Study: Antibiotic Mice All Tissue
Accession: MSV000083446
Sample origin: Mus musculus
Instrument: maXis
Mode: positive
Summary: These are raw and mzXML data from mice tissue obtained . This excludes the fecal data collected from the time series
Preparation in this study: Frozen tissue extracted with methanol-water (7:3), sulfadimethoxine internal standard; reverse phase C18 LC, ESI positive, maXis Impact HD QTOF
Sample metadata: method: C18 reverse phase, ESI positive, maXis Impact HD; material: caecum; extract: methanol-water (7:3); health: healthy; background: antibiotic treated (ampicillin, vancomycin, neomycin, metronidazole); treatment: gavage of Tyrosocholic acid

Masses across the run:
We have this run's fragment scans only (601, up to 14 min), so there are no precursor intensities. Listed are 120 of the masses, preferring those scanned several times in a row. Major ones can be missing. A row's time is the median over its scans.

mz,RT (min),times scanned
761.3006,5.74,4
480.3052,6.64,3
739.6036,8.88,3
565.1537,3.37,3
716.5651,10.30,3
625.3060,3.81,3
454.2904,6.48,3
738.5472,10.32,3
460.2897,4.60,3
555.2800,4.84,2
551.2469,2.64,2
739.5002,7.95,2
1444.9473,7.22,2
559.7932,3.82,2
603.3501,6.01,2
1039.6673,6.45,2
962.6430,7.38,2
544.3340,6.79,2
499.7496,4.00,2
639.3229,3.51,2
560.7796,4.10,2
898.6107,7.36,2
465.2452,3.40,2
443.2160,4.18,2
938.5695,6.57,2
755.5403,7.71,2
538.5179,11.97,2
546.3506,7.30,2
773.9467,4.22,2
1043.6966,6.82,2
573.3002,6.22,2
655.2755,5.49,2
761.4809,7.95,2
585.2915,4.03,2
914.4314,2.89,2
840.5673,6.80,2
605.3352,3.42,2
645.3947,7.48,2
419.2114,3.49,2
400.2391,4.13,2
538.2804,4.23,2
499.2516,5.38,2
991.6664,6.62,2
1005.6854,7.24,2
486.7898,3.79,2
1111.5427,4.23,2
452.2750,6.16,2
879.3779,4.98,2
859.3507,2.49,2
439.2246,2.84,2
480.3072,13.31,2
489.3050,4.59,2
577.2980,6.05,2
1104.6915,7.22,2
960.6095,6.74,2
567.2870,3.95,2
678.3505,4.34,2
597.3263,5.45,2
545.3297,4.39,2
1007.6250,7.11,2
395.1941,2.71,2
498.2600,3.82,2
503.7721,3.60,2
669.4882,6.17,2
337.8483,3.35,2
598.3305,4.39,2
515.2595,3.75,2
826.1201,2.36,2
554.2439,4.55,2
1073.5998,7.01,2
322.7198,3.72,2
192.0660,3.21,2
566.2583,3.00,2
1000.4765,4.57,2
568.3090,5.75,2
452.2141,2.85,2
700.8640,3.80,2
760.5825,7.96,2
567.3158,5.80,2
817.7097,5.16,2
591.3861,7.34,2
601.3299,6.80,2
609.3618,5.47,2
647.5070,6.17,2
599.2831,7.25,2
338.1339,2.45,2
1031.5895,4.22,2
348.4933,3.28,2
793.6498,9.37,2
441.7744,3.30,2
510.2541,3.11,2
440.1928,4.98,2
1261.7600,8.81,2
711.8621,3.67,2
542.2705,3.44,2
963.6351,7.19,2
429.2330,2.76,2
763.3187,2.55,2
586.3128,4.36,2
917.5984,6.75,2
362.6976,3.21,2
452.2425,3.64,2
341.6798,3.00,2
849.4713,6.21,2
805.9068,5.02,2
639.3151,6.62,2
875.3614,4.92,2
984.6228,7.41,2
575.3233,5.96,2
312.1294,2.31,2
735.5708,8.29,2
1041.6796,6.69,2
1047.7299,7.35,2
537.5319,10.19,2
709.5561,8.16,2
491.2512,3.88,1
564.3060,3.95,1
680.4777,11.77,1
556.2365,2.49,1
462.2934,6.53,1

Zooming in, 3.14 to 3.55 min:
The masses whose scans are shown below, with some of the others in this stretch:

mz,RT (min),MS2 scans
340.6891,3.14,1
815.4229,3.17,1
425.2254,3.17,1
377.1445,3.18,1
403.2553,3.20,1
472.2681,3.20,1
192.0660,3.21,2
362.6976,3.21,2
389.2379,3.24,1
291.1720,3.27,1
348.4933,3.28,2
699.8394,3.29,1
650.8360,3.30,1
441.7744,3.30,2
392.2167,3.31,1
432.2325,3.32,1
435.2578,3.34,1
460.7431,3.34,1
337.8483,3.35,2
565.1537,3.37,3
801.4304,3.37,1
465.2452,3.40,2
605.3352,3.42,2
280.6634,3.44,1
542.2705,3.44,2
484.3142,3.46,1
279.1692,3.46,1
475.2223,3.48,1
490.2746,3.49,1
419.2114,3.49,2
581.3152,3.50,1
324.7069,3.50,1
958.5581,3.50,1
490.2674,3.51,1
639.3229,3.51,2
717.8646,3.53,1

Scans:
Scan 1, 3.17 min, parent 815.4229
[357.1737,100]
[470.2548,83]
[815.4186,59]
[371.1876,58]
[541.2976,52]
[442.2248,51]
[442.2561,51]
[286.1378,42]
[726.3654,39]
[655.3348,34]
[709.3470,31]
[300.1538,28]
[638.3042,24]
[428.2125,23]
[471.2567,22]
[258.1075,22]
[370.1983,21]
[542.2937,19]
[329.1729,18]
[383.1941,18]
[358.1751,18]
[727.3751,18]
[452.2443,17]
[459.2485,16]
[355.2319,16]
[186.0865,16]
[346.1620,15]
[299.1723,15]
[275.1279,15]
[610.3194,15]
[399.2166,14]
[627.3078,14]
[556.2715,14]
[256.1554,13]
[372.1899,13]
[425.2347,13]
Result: Tentative composition C34H59N10O13+.
Peak assignments: 815.4186 C34H59N10O13+ (precursor); 727.3751 C30H51N10O11+; 726.3654 C32H52N7O12+; 186.0865 C7H12N3O3+

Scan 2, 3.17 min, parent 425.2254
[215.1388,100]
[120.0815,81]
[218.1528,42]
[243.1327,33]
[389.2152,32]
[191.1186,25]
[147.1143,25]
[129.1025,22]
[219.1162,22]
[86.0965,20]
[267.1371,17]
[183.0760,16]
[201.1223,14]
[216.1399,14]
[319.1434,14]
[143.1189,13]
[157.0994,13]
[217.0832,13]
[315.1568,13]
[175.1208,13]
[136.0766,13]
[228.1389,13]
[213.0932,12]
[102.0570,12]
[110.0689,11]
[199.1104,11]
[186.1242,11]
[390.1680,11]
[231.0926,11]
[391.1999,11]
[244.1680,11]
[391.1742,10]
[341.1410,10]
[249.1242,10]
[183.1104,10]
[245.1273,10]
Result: By mass alone: 129.1025 C6H13N2O+, 86.0965 C5H12N+. No formula scored well. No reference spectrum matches.

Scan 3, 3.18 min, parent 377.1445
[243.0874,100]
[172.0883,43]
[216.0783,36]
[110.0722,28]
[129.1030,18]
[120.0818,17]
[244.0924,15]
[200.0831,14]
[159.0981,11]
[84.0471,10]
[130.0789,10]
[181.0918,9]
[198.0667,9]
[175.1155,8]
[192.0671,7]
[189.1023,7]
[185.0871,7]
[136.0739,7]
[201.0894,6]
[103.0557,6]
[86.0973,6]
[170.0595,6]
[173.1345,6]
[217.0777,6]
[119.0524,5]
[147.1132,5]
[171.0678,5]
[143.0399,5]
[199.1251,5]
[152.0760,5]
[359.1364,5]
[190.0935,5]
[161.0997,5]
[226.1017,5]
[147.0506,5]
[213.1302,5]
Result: Tentatively Riboflavin, Cc1cc2nc3c(=O)[nH]c(=O)nc-3n(CC(O)C(O)C(O)CO)c2cc1C (C17H20N4O6, [M+H]+). Class: Pteridines and derivatives.
Candidates for C17H20N4O6 [M+H]+, with the chance of each: Riboflavin, Cc1cc2nc3c(=O)[nH]c(=O)nc-3n(CC(O)C(O)C(O)CO)c2cc1C: 0.68; Cc1cc2nc(-c3nnco3)c(=O)n(CC(O)C(O)C(O)CO)c2cc1C: 0.08; Cc1cc2nc3[nH]c(=O)n(CC(O)C(O)C(O)CO)c(=O)c3nc2cc1C: 0.06; not listed: 0.18
Peak assignments: 359.1364 C17H19N4O5+; 216.0783 C13H12O3+•; 200.0831 C13H12O2+•; 189.1023 C11H13N2O+; 181.0918 C4H13N4O4+; 172.0883 C12H12O+•; 170.0595 C11H8NO+; 147.1132 C6H15N2O2+; 129.1030 C6H13N2O+; 86.0973 C5H12N+

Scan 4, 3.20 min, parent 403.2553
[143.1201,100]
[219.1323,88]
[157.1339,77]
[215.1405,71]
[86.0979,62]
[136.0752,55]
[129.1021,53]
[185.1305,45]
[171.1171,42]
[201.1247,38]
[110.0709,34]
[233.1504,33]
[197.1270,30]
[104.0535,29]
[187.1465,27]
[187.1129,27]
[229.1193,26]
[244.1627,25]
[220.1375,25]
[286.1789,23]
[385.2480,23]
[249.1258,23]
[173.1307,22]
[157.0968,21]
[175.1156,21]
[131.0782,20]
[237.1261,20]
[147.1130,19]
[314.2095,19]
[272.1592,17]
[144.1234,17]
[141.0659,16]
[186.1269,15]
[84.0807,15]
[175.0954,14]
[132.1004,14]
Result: Ion C18H35N4O6+, likely [M+H]+ of C18H34N4O6; structure open. This scan alone may not settle the call.
Peak assignments: 286.1789 C16H22N4O+•; 272.1592 C12H22N3O4+; 233.1504 C10H21N2O4+; 229.1193 C10H17N2O4+; 219.1323 C9H19N2O4+; 215.1405 C13H17N3+•; 201.1247 C12H15N3+•; 197.1270 C10H17N2O2+; 187.1465 C14H19+; 186.1269 C13H16N+; 185.1305 C14H17+; 175.0954 C8H15O4+; 173.1307 C13H17+; 171.1171 C13H15+; 157.1339 C8H17N2O+; 157.0968 C7H13N2O2+; 147.1130 C6H15N2O2+; 141.0659 C6H9N2O2+; 136.0752 C8H10NO+; 129.1021 C6H13N2O+; 110.0709 C5H8N3+; 84.0807 C5H10N+

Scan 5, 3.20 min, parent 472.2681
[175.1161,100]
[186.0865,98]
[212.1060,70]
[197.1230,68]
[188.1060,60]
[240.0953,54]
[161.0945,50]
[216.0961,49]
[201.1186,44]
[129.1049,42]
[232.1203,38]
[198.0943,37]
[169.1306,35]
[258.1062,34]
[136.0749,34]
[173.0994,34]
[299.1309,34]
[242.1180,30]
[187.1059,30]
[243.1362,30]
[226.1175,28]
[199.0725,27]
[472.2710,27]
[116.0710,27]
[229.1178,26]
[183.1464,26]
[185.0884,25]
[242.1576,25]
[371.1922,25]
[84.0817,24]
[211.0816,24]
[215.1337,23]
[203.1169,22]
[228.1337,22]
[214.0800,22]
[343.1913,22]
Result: By mass alone: 116.0710 C5H10NO2+, 84.0817 C5H10N+. No formula scored well. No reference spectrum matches.

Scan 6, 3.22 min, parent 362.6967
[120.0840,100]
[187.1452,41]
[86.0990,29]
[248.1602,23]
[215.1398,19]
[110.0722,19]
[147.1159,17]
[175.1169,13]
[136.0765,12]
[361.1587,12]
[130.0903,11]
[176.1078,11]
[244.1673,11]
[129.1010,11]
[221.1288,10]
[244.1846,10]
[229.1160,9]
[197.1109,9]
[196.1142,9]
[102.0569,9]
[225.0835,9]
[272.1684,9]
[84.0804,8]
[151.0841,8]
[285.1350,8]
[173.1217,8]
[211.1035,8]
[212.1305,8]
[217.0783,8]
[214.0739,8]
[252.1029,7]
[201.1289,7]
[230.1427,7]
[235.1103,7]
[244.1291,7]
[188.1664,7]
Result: By mass alone: 147.1159 C11H15+, 136.0765 C8H10NO+, 84.0804 C5H10N+. No formula scored well. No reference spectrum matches.

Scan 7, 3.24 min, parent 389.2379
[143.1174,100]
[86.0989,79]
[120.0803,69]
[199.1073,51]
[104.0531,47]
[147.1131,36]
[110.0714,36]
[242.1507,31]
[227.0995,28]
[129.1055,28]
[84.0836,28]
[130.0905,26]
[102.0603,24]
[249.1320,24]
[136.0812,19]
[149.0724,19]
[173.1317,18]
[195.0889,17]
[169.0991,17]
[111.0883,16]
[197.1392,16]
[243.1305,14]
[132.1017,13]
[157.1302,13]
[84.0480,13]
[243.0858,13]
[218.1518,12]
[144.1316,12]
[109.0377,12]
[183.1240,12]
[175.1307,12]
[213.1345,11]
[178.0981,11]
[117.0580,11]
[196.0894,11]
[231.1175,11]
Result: Tentative composition C17H33N4O6+.
Candidates for C17H32N4O6 [M+H]+, with the chance of each: glutamylisoleucyllysine, CCC(C)C(NC(=O)C(N)CCC(=O)O)C(=O)NC(CCCCN)C(=O)O: 0.05; leucylglutamyllysine, CC(C)CC(N)C(=O)NC(CCC(=O)O)C(=O)NC(CCCCN)C(=O)O: 0.04; glutamylleucyllysine, CC(C)CC(NC(=O)C(N)CCC(=O)O)C(=O)NC(CCCCN)C(=O)O: 0.03; CCC(C)C(NC(=O)CNC(=O)C(C)O)C(=O)NC(CCCCN)C(=O)O (in silico): 0.03; not listed: 0.85
Peak assignments: 249.1320 C11H21O6+; 243.1305 C6H19N4O6+; 243.0858 C11H15O6+; 227.0995 C5H15N4O6+; 218.1518 C14H20NO+; 213.1345 C9H17N4O2+; 199.1073 C9H15N2O3+; 197.1392 C9H17N4O+; 195.0889 C10H13NO3+•; 183.1240 C8H15N4O+; 173.1317 C13H17+; 147.1131 C6H15N2O2+; 143.1174 C7H15N2O+; 132.1017 C6H14NO2+; 117.0580 C8H7N+•; 110.0714 C5H8N3+

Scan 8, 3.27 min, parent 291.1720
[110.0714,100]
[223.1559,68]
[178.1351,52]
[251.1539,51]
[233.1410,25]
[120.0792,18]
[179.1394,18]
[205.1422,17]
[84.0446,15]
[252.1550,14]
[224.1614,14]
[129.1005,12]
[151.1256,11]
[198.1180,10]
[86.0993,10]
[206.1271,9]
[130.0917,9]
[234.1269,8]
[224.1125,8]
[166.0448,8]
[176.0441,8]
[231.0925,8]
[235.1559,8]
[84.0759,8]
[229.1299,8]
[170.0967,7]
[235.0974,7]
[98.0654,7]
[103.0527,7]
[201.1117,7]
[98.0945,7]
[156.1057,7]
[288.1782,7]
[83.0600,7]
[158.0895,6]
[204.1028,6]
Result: By mass alone: 170.0967 C12H12N+, 84.0446 C4H6NO+, 83.0600 C4H7N2+. Candidate ion formulas, none certain: C13H27N2O3S+, score 0.09. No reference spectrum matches.

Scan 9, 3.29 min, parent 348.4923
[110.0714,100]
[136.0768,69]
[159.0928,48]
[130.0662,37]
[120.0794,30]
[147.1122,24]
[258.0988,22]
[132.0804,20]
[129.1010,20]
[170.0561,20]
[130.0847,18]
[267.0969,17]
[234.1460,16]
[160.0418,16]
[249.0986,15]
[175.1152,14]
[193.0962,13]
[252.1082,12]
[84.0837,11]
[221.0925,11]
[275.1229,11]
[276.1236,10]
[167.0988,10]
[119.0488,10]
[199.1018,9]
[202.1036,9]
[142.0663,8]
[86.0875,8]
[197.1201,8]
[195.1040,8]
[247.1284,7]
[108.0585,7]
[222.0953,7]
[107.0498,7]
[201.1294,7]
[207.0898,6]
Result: By mass alone: 132.0804 C9H10N+, 107.0498 C7H7O+. No formula scored well. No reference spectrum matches.

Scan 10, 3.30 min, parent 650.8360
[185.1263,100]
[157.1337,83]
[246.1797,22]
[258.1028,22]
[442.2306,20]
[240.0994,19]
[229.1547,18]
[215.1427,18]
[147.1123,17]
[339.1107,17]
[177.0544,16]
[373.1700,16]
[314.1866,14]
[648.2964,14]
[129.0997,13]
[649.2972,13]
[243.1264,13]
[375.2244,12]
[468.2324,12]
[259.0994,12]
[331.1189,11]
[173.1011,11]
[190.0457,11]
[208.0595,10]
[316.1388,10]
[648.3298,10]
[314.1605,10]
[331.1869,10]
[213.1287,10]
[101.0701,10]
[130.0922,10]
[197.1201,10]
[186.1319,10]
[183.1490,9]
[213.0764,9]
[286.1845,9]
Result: By mass alone: 157.1337 C8H17N2O+, 101.0701 C4H9N2O+. No formula scored well. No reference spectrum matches.

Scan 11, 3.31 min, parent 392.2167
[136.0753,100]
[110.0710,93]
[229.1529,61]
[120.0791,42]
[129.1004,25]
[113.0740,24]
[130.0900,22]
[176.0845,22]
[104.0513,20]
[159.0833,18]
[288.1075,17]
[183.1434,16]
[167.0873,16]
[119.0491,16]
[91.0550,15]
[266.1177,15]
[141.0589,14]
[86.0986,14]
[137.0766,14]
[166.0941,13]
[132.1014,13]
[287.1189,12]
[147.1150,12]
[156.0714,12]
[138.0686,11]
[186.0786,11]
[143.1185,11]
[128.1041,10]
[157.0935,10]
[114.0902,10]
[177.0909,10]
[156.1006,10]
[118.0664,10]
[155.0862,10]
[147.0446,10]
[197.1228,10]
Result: Ion C20H30N3O5+, likely [M+H]+ of C20H29N3O5; structure open.
Candidates for C20H29N3O5 [M+H]+, with the chance of each: Tyr-Pro-Ile, CCC(C)C(NC(=O)C1CCCN1C(=O)C(N)Cc1ccc(O)cc1)C(=O)O: 0.16; Tyr-Pro-Leu, CC(C)CC(NC(=O)C1CCCN1C(=O)C(N)Cc1ccc(O)cc1)C(=O)O: 0.08; Tyr-Leu-Pro, CC(C)CC(NC(=O)C(N)Cc1ccc(O)cc1)C(=O)N1CCCC1C(=O)O: 0.07; CC(C)C(NC(=O)C1CCCCN1C(=O)C(N)Cc1ccc(O)cc1)C(=O)O: 0.03; not listed: 0.66
Peak assignments: 288.1075 C15H16N2O4+•; 266.1177 C17H16NO2+; 229.1529 C11H21N2O3+; 186.0786 C11H10N2O+•; 177.0909 C11H13O2+; 156.1006 C8H14NO2+; 155.0862 C12H11+; 147.0446 C9H7O2+; 143.1185 C7H15N2O+; 136.0753 C8H10NO+; 132.1014 C6H14NO2+; 119.0491 C8H7O+; 114.0902 C6H12NO+; 110.0710 C5H8N3+; 91.0550 C7H7+

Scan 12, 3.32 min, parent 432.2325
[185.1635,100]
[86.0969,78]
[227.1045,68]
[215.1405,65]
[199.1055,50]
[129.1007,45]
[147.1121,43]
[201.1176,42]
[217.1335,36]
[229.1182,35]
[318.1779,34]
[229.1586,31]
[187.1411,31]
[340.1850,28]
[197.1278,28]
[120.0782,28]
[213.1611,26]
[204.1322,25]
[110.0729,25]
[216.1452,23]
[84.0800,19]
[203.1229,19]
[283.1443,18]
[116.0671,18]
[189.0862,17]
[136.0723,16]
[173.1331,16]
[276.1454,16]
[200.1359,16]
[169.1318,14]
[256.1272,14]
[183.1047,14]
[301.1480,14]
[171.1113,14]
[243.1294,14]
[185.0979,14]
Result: By mass alone: 173.1331 C13H17+, 86.0969 C5H12N+, 84.0800 C5H10N+. No formula scored well. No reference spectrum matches.

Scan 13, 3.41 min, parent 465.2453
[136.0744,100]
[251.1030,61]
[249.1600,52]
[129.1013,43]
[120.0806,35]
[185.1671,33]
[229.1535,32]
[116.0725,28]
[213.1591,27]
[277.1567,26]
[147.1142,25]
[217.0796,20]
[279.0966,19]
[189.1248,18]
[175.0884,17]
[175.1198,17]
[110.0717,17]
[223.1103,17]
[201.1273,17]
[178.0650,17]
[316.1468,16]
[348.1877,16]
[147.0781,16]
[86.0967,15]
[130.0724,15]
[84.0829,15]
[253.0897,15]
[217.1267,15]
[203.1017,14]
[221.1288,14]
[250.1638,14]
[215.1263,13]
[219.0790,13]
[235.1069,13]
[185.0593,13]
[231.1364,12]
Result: By mass alone: 86.0967 C5H12N+. No formula scored well. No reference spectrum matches.

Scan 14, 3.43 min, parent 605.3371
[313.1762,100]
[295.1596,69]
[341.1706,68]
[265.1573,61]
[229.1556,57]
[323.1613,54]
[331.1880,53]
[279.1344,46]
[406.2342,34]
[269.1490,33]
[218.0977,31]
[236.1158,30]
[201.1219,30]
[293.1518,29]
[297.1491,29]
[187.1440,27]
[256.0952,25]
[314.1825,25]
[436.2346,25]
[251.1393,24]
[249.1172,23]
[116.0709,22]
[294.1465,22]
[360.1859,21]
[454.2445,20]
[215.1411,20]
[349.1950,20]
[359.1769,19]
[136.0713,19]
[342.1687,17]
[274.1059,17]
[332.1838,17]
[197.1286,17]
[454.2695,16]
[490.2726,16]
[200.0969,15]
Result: Ion C27H49N4O11+, likely [M+H]+ of C27H48N4O11; structure open. Class: Carboxylic acids and derivatives.
Peak assignments: 490.2726 C22H40N3O9+; 454.2695 C26H36N3O4+; 406.2342 C23H34O6+•; 360.1859 C13H30NO10+; 359.1769 C11H27N4O9+; 349.1950 C15H29N2O7+; 342.1687 C17H26O7+•; 341.1706 C16H25N2O6+; 332.1838 C19H26NO4+; 331.1880 C20H27O4+; 313.1762 C15H25N2O5+; 297.1491 C19H21O3+; 295.1596 C10H23N4O6+; 293.1518 C20H21O2+; 279.1344 C14H19N2O4+; 274.1059 C15H16NO4+; 269.1490 C13H21N2O4+; 265.1573 C19H21O+; 256.0952 C15H14NO3+; 251.1393 C13H19N2O3+; 249.1172 C8H17N4O5+; 236.1158 C15H14N3+; 229.1556 C11H21N2O3+; 201.1219 C9H17N2O3+; 197.1286 C10H17N2O2+; 187.1440 C9H19N2O2+; 136.0713 C3H10N3O3+; 116.0709 C5H10NO2+

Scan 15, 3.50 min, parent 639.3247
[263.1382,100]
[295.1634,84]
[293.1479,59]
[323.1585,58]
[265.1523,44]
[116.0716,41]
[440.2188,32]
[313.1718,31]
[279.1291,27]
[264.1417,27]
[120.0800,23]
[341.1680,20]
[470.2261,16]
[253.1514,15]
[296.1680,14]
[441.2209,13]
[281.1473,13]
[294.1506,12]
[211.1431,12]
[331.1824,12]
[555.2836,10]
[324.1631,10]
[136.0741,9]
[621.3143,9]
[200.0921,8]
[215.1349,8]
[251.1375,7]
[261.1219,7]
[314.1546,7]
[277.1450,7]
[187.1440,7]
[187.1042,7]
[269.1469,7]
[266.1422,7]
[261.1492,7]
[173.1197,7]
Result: Tentative composition C30H47N4O11+.
Candidates for C30H46N4O11 [M+H]+, with the chance of each: CC(C)CC(NC(=O)C(NCC(=O)C(O)C(O)C(O)CO)C(C)O)C(=O)NC(Cc1ccccc1)C(=O)N1CCCC1C(=O)O (in silico): 0.11; CCC(C)C(NC(=O)C(NCC(=O)C(O)C(O)C(O)CO)C(C)O)C(=O)NC(Cc1ccccc1)C(=O)N1CCCC1C(=O)O (in silico): 0.06; not listed: 0.83
Peak assignments: 621.3143 C30H45N4O10+; 555.2836 C29H39N4O7+; 440.2188 C26H32O6+•; 331.1824 C10H27N4O8+; 323.1585 C16H23N2O5+; 313.1718 C10H25N4O7+; 295.1634 C15H23N2O4+; 293.1479 C15H21N2O4+; 281.1473 C14H21N2O4+; 279.1291 C9H19N4O6+; 277.1450 C17H17N4+; 269.1469 C13H21N2O4+; 265.1523 C14H21N2O3+; 263.1382 C14H19N2O3+; 261.1492 C16H21O3+; 261.1219 C14H17N2O3+; 251.1375 C13H19N2O3+; 211.1431 C11H19N2O2+; 200.0921 C9H14NO4+; 187.1440 C9H19N2O2+

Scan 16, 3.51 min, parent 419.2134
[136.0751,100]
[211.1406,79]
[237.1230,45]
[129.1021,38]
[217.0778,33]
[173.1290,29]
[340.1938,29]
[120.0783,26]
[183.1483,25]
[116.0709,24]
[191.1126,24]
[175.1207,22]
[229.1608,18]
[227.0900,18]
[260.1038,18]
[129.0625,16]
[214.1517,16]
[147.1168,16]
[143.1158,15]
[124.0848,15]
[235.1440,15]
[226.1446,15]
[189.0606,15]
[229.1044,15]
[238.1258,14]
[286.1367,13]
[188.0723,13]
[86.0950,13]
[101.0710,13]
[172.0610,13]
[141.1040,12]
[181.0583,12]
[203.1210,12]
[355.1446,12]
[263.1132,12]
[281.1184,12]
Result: By mass alone: 147.1168 C11H15+, 116.0709 C5H10NO2+, 101.0710 C4H9N2O+, 86.0950 C5H12N+. No formula scored well. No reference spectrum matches.

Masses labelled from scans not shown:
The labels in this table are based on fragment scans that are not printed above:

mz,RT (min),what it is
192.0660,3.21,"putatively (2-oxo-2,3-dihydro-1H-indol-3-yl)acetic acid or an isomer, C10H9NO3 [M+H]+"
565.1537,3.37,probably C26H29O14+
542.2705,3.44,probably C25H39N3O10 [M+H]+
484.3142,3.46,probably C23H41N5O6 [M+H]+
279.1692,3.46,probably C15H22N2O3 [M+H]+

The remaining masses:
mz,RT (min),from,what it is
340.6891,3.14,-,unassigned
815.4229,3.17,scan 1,tentatively C34H59N10O13+
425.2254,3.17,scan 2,unassigned
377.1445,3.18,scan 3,"tentatively Riboflavin, C17H20N4O6 [M+H]+"
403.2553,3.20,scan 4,probably C18H34N4O6 [M+H]+
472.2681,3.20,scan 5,unassigned
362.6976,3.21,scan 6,unassigned
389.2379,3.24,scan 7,tentatively C17H33N4O6+
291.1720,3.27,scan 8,unassigned
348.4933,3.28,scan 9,unassigned
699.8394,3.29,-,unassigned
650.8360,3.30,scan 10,unassigned
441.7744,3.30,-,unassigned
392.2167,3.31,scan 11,probably C20H29N3O5 [M+H]+
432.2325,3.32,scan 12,unassigned
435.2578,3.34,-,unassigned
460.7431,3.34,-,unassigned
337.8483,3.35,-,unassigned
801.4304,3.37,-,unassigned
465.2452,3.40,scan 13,unassigned
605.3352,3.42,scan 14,probably C27H48N4O11 [M+H]+
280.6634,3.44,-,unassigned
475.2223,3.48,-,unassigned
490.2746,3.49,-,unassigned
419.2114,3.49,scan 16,unassigned
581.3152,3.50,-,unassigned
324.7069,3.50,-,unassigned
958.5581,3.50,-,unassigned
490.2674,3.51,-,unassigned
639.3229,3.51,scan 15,tentatively C30H47N4O11+
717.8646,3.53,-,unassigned